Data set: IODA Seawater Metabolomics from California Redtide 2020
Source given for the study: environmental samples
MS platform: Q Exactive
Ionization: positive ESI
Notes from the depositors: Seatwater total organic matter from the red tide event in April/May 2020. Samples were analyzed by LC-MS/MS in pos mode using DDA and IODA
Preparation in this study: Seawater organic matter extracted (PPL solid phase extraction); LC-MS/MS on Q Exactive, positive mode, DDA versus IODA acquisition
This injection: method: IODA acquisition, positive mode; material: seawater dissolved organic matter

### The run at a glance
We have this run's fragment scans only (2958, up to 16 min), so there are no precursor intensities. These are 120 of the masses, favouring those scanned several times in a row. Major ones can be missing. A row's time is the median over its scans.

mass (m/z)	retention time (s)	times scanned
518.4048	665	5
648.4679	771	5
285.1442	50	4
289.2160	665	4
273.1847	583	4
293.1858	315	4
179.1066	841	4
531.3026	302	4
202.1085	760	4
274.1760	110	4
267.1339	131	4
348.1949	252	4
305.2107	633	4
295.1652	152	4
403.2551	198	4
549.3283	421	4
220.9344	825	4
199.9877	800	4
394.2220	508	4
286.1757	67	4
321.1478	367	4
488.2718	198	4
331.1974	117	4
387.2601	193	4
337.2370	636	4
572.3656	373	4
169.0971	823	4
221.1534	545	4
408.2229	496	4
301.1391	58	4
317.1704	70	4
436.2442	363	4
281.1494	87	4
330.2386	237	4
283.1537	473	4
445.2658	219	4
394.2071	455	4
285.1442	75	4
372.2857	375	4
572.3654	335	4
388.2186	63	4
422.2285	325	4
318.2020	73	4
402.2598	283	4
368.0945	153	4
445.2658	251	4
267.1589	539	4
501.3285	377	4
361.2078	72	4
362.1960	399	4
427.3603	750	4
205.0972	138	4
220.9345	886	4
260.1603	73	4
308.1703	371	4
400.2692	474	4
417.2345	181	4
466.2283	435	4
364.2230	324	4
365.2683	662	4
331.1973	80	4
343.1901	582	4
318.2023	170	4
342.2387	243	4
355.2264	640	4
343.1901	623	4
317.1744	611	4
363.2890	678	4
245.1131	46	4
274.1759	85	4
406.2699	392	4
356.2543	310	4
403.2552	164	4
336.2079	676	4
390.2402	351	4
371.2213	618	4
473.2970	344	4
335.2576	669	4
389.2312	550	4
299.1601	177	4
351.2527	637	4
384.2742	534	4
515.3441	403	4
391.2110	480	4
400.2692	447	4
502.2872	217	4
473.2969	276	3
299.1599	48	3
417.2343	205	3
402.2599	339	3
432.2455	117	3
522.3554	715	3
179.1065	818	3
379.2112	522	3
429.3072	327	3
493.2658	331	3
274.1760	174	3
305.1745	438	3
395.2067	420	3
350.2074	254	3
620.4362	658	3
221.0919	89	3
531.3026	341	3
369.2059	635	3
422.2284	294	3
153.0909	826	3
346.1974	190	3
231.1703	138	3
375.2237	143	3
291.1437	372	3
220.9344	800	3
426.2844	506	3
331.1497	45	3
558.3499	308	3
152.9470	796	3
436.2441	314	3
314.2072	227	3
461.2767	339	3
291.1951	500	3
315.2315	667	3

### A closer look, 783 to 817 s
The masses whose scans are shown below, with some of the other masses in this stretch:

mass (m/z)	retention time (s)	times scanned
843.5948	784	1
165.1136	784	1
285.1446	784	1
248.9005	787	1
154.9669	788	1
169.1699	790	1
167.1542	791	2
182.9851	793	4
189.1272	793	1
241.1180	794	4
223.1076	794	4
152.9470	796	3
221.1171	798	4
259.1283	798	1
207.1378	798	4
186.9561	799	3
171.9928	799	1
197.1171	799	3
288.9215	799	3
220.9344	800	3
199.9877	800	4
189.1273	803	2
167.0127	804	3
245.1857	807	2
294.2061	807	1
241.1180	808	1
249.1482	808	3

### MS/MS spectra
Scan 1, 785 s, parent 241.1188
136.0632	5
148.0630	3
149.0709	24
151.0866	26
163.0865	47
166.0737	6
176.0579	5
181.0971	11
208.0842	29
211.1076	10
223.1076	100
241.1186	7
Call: Likely formula C11H16N2O4 ([M+H]+, ion C11H17N2O4+).
Assigned peaks: 149.0709: C8H9N2O+ (C3H8O3 lost); 151.0866: C8H11N2O+ (C3H6O3 lost); 163.0865: C9H11N2O+ (C2H6O3 lost); 181.0971: C9H13N2O2+ (C2H4O2 lost); 208.0842: C10H12N2O3+•; 211.1076: C10H15N2O3+ (CH2O lost); 223.1076: C11H15N2O3+ (H2O lost); 241.1186: C11H17N2O4+ precursor

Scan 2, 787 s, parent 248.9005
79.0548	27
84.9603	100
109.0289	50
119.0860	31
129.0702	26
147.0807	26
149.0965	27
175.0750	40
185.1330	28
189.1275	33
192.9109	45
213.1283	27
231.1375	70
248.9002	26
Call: Likely inorganic or metal-containing ion. This scan alone may not settle the call.

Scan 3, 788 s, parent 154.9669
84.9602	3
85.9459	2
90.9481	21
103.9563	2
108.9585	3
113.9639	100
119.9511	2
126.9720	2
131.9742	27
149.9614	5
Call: Likely inorganic or metal-containing ion.

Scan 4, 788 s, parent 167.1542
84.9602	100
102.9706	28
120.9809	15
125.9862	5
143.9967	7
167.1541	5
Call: Likely inorganic or metal-containing ion. This scan alone may not settle the call.

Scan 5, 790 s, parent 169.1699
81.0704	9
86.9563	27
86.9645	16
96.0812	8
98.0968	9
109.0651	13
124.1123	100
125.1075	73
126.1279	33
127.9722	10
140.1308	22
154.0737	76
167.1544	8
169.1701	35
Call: Likely formula C10H20N2 ([M+H]+, ion C10H21N2+).
Assigned peaks: 81.0704: C6H9+ (C4H12N2 lost); 96.0812: C6H10N+ (C4H11N lost); 98.0968: C6H12N+ (C4H9N lost); 124.1123: C8H14N+ (C2H7N lost); 125.1075: C7H13N2+ (C3H8 lost); 126.1279: C8H16N+ (C2H5N lost); 169.1701: C10H21N2+ precursor

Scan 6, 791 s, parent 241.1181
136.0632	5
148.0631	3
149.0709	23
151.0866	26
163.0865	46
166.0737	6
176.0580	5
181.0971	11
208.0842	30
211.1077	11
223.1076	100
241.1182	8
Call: Likely formula C11H16N2O4 ([M+H]+, ion C11H17N2O4+).
Assigned peaks: 149.0709: C8H9N2O+ (C3H8O3 lost); 151.0866: C8H11N2O+ (C3H6O3 lost); 163.0865: C9H11N2O+ (C2H6O3 lost); 181.0971: C9H13N2O2+ (C2H4O2 lost); 208.0842: C10H12N2O3+•; 211.1077: C10H15N2O3+ (CH2O lost); 223.1076: C11H15N2O3+ (H2O lost); 241.1182: C11H17N2O4+ precursor

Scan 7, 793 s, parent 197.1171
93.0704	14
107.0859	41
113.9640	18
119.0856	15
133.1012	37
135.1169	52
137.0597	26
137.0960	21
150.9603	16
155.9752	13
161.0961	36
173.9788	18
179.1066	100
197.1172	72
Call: Formula C11H16O3, ion [M+H]+. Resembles Loliolide (OC1CC(C)(C)C2=CC(=O)OC2(C)C1) but not peak for peak; possibly an isomer.
Assigned peaks: 93.0704: C7H9+ (C4H8O3 lost); 107.0859: C8H11+ (C3H6O3 lost); 119.0856: C9H11+ (C2H6O3 lost); 133.1012: C10H13+ (CH2O2 + H2O lost); 135.1169: C10H15+ (CH2O3 lost); 137.0597: C8H9O2+ (C3H8O lost); 137.0960: C9H13O+ (C2H4O2 lost); 161.0961: C11H13O+ (2 H2O lost); 179.1066: C11H15O2+ (H2O lost); 197.1172: C11H17O3+ precursor

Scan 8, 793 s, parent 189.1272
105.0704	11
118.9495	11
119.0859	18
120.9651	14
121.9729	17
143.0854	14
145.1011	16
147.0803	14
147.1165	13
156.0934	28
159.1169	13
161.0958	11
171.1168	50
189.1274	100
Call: Ion formula C13H17O+; adduct and structure open.
Assigned peaks: 105.0704: C8H9+ (C5H8O lost); 119.0859: C9H11+ (C4H6O lost); 143.0854: C11H11+ (C2H6O lost); 145.1011: C11H13+ (C2H4O lost); 147.0803: C10H11O+ (C3H6 lost); 147.1165: C11H15+ (C2H2O lost); 156.0934: C12H12+•; 159.1169: C12H15+ (CH2O lost); 161.0958: C11H13O+ (C2H4 lost); 171.1168: C13H15+ (H2O lost); 189.1274: C13H17O+ precursor

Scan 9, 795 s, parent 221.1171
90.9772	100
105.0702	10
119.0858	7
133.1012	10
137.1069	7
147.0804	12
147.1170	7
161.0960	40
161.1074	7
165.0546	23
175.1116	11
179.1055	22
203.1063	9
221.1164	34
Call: Ion formula C13H17O3+; adduct and structure open.

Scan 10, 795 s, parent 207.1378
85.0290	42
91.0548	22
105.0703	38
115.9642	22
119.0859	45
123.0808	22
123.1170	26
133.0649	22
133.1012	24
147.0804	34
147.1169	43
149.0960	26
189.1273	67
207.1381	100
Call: Precursor ion composition C13H19O2+; no structure assigned.
Assigned peaks: 85.0290: C4H5O2+ (C9H14 lost); 91.0548: C7H7+ (C6H12O2 lost); 105.0703: C8H9+ (C5H10O2 lost); 119.0859: C9H11+ (C4H8O2 lost); 123.0808: C8H11O+ (C5H8O lost); 123.1170: C9H15+ (C4H4O2 lost); 133.0649: C9H9O+ (C4H10O lost); 133.1012: C10H13+ (C3H6O2 lost); 147.0804: C10H11O+ (C3H8O lost); 147.1169: C11H15+ (C2H4O2 lost); 149.0960: C10H13O+ (C3H6O lost); 189.1273: C13H17O+ (H2O lost); 207.1381: C13H19O2+ precursor

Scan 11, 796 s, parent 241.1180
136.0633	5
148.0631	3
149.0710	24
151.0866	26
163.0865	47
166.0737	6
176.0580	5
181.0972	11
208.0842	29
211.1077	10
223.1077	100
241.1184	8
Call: Likely formula C11H16N2O4 ([M+H]+, ion C11H17N2O4+). Class: Benzene and substituted derivatives.
Assigned peaks: 149.0710: C8H9N2O+ (C3H8O3 lost); 151.0866: C8H11N2O+ (C3H6O3 lost); 163.0865: C9H11N2O+ (C2H6O3 lost); 181.0972: C9H13N2O2+ (C2H4O2 lost); 208.0842: C10H12N2O3+•; 211.1077: C10H15N2O3+ (CH2O lost); 223.1077: C11H15N2O3+ (H2O lost); 241.1184: C11H17N2O4+ precursor

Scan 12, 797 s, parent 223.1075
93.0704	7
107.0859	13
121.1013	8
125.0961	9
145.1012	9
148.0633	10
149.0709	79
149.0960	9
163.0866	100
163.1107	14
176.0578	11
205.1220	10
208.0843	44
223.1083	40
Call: Likely formula C11H14N2O3 ([M+H]+, ion C11H15N2O3+).
Assigned peaks: 93.0704: C7H9+ (C4H6N2O3 lost); 107.0859: C8H11+ (C3H4N2O3 lost); 121.1013: C9H13+ (C2H2N2O3 lost); 125.0961: C8H13O+ (C3H2N2O2 lost); 148.0633: C8H8N2O+•; 149.0709: C8H9N2O+ (C3H6O2 lost); 149.0960: C10H13O+ (CH2N2O2 lost); 163.0866: C9H11N2O+ (C2H4O2 lost); 176.0578: C9H8N2O2+•; 208.0843: C10H12N2O3+•; 223.1083: C11H15N2O3+ precursor

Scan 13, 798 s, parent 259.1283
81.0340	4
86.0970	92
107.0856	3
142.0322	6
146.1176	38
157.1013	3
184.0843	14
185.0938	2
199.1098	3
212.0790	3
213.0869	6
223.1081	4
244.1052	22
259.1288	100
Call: Ion formula probably C11H19N2O5+. Another ion of the same compound would help confirm this.
Assigned peaks: 81.0340: C5H5O+ (C6H14N2O4 lost); 86.0970: C5H12N+ (C6H7NO5 lost); 146.1176: C7H16NO2+ (C4H3NO3 lost); 184.0843: C8H12N2O3+•; 213.0869: C9H13N2O4+ (C2H6O lost); 223.1081: C11H15N2O3+ (2 H2O lost); 244.1052: C10H16N2O5+•; 259.1288: C11H19N2O5+ precursor

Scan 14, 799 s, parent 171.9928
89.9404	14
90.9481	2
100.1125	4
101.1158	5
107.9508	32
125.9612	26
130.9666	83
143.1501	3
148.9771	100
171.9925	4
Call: Likely inorganic or metal-containing ion.

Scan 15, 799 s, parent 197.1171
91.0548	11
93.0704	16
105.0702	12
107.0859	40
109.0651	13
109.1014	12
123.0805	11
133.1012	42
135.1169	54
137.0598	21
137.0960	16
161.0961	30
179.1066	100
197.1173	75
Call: Neutral formula C11H16O3 ([M+H]+); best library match Loliolide, SMILES CC1(C)CC(O)CC2(C)OC(=O)C=C12. Belongs to Benzofurans.
Assigned peaks: 91.0548: C7H7+ (C4H10O3 lost); 93.0704: C7H9+ (C4H8O3 lost); 105.0702: C8H9+ (C3H8O3 lost); 107.0859: C8H11+ (C3H6O3 lost); 109.0651: C7H9O+ (C4H8O2 lost); 109.1014: C8H13+ (C3H4O3 lost); 123.0805: C8H11O+ (C3H6O2 lost); 133.1012: C10H13+ (CH2O2 + H2O lost); 135.1169: C10H15+ (CH2O3 lost); 137.0598: C8H9O2+ (C3H8O lost); 137.0960: C9H13O+ (C2H4O2 lost); 161.0961: C11H13O+ (2 H2O lost); 179.1066: C11H15O2+ (H2O lost); 197.1173: C11H17O3+ precursor

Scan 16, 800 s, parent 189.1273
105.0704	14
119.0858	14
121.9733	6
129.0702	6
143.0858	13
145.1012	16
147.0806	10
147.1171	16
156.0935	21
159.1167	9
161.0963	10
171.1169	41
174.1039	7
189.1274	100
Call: Ion formula C13H17O+; adduct and structure open.
Assigned peaks: 105.0704: C8H9+ (C5H8O lost); 119.0858: C9H11+ (C4H6O lost); 129.0702: C10H9+ (C3H8O lost); 143.0858: C11H11+ (C2H6O lost); 145.1012: C11H13+ (C2H4O lost); 147.0806: C10H11O+ (C3H6 lost); 147.1171: C11H15+ (C2H2O lost); 156.0935: C12H12+•; 159.1167: C12H15+ (CH2O lost); 161.0963: C11H13O+ (C2H4 lost); 171.1169: C13H15+ (H2O lost); 174.1039: C12H14O+•; 189.1274: C13H17O+ precursor

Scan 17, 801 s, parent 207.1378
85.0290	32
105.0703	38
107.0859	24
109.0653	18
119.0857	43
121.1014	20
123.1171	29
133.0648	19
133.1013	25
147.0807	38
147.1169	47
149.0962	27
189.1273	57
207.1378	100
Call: Likely formula C13H18O2 ([M+H]+, ion C13H19O2+).
Assigned peaks: 85.0290: C4H5O2+ (C9H14 lost); 105.0703: C8H9+ (C5H10O2 lost); 107.0859: C8H11+ (C5H8O2 lost); 109.0653: C7H9O+ (C6H10O lost); 119.0857: C9H11+ (C4H8O2 lost); 121.1014: C9H13+ (C4H6O2 lost); 123.1171: C9H15+ (C4H4O2 lost); 133.0648: C9H9O+ (C4H10O lost); 133.1013: C10H13+ (C3H6O2 lost); 147.0807: C10H11O+ (C3H8O lost); 147.1169: C11H15+ (C2H4O2 lost); 149.0962: C10H13O+ (C3H6O lost); 189.1273: C13H17O+ (H2O lost); 207.1378: C13H19O2+ precursor

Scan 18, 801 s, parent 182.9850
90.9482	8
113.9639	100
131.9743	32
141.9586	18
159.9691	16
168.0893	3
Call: Likely inorganic or metal-containing ion.

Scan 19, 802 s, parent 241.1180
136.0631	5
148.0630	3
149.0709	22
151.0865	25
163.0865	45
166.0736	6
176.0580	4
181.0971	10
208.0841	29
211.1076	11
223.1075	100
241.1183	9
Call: Likely formula C11H16N2O4 ([M+H]+, ion C11H17N2O4+).
Assigned peaks: 149.0709: C8H9N2O+ (C3H8O3 lost); 151.0865: C8H11N2O+ (C3H6O3 lost); 163.0865: C9H11N2O+ (C2H6O3 lost); 181.0971: C9H13N2O2+ (C2H4O2 lost); 208.0841: C10H12N2O3+•; 211.1076: C10H15N2O3+ (CH2O lost); 223.1075: C11H15N2O3+ (H2O lost); 241.1183: C11H17N2O4+ precursor

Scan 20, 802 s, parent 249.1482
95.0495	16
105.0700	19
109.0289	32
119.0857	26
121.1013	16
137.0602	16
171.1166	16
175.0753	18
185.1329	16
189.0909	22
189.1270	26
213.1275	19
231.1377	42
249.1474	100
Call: Ion formula C15H21O3+; adduct and structure open.
Assigned peaks: 95.0495: C6H7O+ (C9H14O2 lost); 105.0700: C8H9+ (C7H12O3 lost); 109.0289: C6H5O2+ (C9H16O lost); 119.0857: C9H11+ (C6H10O3 lost); 121.1013: C9H13+ (C6H8O3 lost); 137.0602: C8H9O2+ (C7H12O lost); 171.1166: C13H15+ (C2H6O3 lost); 175.0753: C11H11O2+ (C4H10O lost); 185.1329: C14H17+ (CH2O2 + H2O lost); 189.0909: C12H13O2+ (C3H8O lost); 189.1270: C13H17O+ (C2H4O2 lost); 213.1275: C15H17O+ (2 H2O lost); 231.1377: C15H19O2+ (H2O lost); 249.1474: C15H21O3+ precursor

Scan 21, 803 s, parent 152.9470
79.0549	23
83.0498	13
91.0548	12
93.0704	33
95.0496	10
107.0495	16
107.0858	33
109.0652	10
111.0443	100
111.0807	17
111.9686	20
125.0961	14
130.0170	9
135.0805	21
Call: No confident match or formula.

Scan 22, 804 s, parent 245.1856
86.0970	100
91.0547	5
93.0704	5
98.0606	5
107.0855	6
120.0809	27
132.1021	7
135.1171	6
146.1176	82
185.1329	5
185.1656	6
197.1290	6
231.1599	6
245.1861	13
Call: Tentatively H-Leu-Ile-OH, CCC(C)C(NC(=O)C(N)CC(C)C)C(=O)O or a related isomer (C12H24N2O3, [M+H]+). Class: Carboxylic acids and derivatives.
Assigned peaks: 86.0970: C5H12N+ (C7H13NO3 lost); 91.0547: C7H7+; 93.0704: C7H9+; 98.0606: C5H8NO+ (C7H17NO2 lost); 107.0855: C8H11+; 120.0809: C8H10N+; 132.1021: C6H14NO2+ (C6H11NO lost); 135.1171: C10H15+; 146.1176: C7H16NO2+ (C5H9NO lost); 185.1656: C10H21N2O+ (C2H4O2 lost); 197.1290: C10H17N2O2+; 245.1861: C12H25N2O3+ precursor

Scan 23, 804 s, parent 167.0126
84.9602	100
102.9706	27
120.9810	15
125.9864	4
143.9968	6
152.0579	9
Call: Likely inorganic or metal-containing ion.

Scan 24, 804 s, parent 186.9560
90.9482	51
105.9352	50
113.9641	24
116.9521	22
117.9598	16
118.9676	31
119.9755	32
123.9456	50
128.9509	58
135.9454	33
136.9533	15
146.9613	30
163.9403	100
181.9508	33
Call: Likely inorganic or metal-containing ion.

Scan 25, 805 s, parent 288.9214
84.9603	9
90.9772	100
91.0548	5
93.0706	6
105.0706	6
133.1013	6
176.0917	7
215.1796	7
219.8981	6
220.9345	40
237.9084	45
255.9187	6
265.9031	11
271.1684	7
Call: Likely inorganic or metal-containing ion. This scan alone may not settle the call.

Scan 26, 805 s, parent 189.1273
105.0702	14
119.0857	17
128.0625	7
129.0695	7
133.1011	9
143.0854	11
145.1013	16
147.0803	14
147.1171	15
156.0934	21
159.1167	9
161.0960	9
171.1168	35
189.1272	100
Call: Ion formula C13H17O+; adduct and structure open.
Assigned peaks: 105.0702: C8H9+ (C5H8O lost); 119.0857: C9H11+ (C4H6O lost); 128.0625: C10H8+•; 129.0695: C10H9+ (C3H8O lost); 133.1011: C10H13+ (C3H4O lost); 143.0854: C11H11+ (C2H6O lost); 145.1013: C11H13+ (C2H4O lost); 147.0803: C10H11O+ (C3H6 lost); 147.1171: C11H15+ (C2H2O lost); 156.0934: C12H12+•; 159.1167: C12H15+ (CH2O lost); 161.0960: C11H13O+ (C2H4 lost); 171.1168: C13H15+ (H2O lost); 189.1272: C13H17O+ precursor

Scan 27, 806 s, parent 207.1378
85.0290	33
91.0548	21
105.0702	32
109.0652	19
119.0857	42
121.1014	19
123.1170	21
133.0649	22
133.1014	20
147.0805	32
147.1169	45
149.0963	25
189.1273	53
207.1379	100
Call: Ion formula C13H19O2+; adduct and structure open.
Assigned peaks: 85.0290: C4H5O2+ (C9H14 lost); 91.0548: C7H7+ (C6H12O2 lost); 105.0702: C8H9+ (C5H10O2 lost); 109.0652: C7H9O+ (C6H10O lost); 119.0857: C9H11+ (C4H8O2 lost); 121.1014: C9H13+ (C4H6O2 lost); 123.1170: C9H15+ (C4H4O2 lost); 133.0649: C9H9O+ (C4H10O lost); 133.1014: C10H13+ (C3H6O2 lost); 147.0805: C10H11O+ (C3H8O lost); 147.1169: C11H15+ (C2H4O2 lost); 149.0963: C10H13O+ (C3H6O lost); 189.1273: C13H17O+ (H2O lost); 207.1379: C13H19O2+ precursor

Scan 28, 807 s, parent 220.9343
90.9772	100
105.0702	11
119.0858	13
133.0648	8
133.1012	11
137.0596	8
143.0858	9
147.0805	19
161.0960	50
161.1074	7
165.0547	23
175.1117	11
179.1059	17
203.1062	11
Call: Unknown.

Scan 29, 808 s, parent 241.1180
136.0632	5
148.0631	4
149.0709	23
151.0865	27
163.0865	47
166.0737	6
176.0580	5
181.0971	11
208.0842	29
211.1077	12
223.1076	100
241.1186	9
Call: Likely formula C11H16N2O4 ([M+H]+, ion C11H17N2O4+). Class: Benzene and substituted derivatives.
Assigned peaks: 149.0709: C8H9N2O+ (C3H8O3 lost); 151.0865: C8H11N2O+ (C3H6O3 lost); 163.0865: C9H11N2O+ (C2H6O3 lost); 181.0971: C9H13N2O2+ (C2H4O2 lost); 208.0842: C10H12N2O3+•; 211.1077: C10H15N2O3+ (CH2O lost); 223.1076: C11H15N2O3+ (H2O lost); 241.1186: C11H17N2O4+ precursor

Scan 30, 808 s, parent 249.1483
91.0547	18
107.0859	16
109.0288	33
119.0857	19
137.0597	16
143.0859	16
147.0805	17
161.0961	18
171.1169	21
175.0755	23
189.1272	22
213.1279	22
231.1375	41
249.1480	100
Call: Likely formula C15H20O3 ([M+H]+, ion C15H21O3+).
Assigned peaks: 91.0547: C7H7+ (C8H14O3 lost); 107.0859: C8H11+ (C7H10O3 lost); 109.0288: C6H5O2+ (C9H16O lost); 119.0857: C9H11+ (C6H10O3 lost); 137.0597: C8H9O2+ (C7H12O lost); 143.0859: C11H11+ (C4H10O3 lost); 147.0805: C10H11O+ (C5H10O2 lost); 161.0961: C11H13O+ (C4H8O2 lost); 171.1169: C13H15+ (C2H6O3 lost); 175.0755: C11H11O2+ (C4H10O lost); 189.1272: C13H17O+ (C2H4O2 lost); 213.1279: C15H17O+ (2 H2O lost); 231.1375: C15H19O2+ (H2O lost); 249.1480: C15H21O3+ precursor

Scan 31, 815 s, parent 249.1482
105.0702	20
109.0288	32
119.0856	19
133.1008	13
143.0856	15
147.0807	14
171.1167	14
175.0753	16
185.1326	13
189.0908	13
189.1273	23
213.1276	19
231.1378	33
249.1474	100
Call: Likely formula C15H20O3 ([M+H]+, ion C15H21O3+).
Assigned peaks: 105.0702: C8H9+ (C7H12O3 lost); 109.0288: C6H5O2+ (C9H16O lost); 119.0856: C9H11+ (C6H10O3 lost); 133.1008: C10H13+ (C5H8O3 lost); 143.0856: C11H11+ (C4H10O3 lost); 147.0807: C10H11O+ (C5H10O2 lost); 171.1167: C13H15+ (C2H6O3 lost); 175.0753: C11H11O2+ (C4H10O lost); 185.1326: C14H17+ (CH2O2 + H2O lost); 189.0908: C12H13O2+ (C3H8O lost); 189.1273: C13H17O+ (C2H4O2 lost); 213.1276: C15H17O+ (2 H2O lost); 231.1378: C15H19O2+ (H2O lost); 249.1474: C15H21O3+ precursor

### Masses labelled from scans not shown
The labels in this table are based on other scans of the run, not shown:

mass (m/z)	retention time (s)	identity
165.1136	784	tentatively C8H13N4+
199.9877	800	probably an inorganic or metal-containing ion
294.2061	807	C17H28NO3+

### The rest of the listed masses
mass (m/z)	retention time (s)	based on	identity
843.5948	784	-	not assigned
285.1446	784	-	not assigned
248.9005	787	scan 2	probably an inorganic or metal-containing ion
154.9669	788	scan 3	probably an inorganic or metal-containing ion
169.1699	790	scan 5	probably C10H20N2 [M+H]+
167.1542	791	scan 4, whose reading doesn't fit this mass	not assigned
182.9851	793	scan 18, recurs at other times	probably an inorganic or metal-containing ion (perhaps background, or a peak's tail)
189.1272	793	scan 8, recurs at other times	C13H17O+ (perhaps background, or a peak's tail)
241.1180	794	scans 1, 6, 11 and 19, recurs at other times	probably C11H16N2O4 [M+H]+ (perhaps background, or a peak's tail)
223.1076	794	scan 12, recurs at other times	probably C11H14N2O3 [M+H]+ (perhaps background, or a peak's tail)
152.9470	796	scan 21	not assigned
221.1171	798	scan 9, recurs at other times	probably C13H17O3+ (perhaps background, or a peak's tail)
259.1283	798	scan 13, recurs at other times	tentatively C11H19N2O5+ (perhaps background, or a peak's tail)
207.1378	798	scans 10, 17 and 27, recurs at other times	probably C13H18O2 [M+H]+ (perhaps background, or a peak's tail)
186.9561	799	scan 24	probably an inorganic or metal-containing ion
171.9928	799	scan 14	probably an inorganic or metal-containing ion
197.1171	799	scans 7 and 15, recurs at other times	putatively Loliolide, C11H16O3 [M+H]+ (perhaps background, or a peak's tail)
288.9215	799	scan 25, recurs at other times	probably an inorganic or metal-containing ion (perhaps background, or a peak's tail)
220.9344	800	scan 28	not assigned
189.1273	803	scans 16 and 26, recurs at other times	C13H17O+ (perhaps background, or a peak's tail)
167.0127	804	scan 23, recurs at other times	probably an inorganic or metal-containing ion (perhaps background, or a peak's tail)
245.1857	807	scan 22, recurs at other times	tentatively H-Leu-Ile-OH or an isomer, C12H24N2O3 [M+H]+ (perhaps background, or a peak's tail)
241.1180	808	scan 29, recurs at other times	probably C11H16N2O4 [M+H]+ (perhaps background, or a peak's tail)
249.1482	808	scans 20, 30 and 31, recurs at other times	probably C15H20O3 [M+H]+ (perhaps background, or a peak's tail)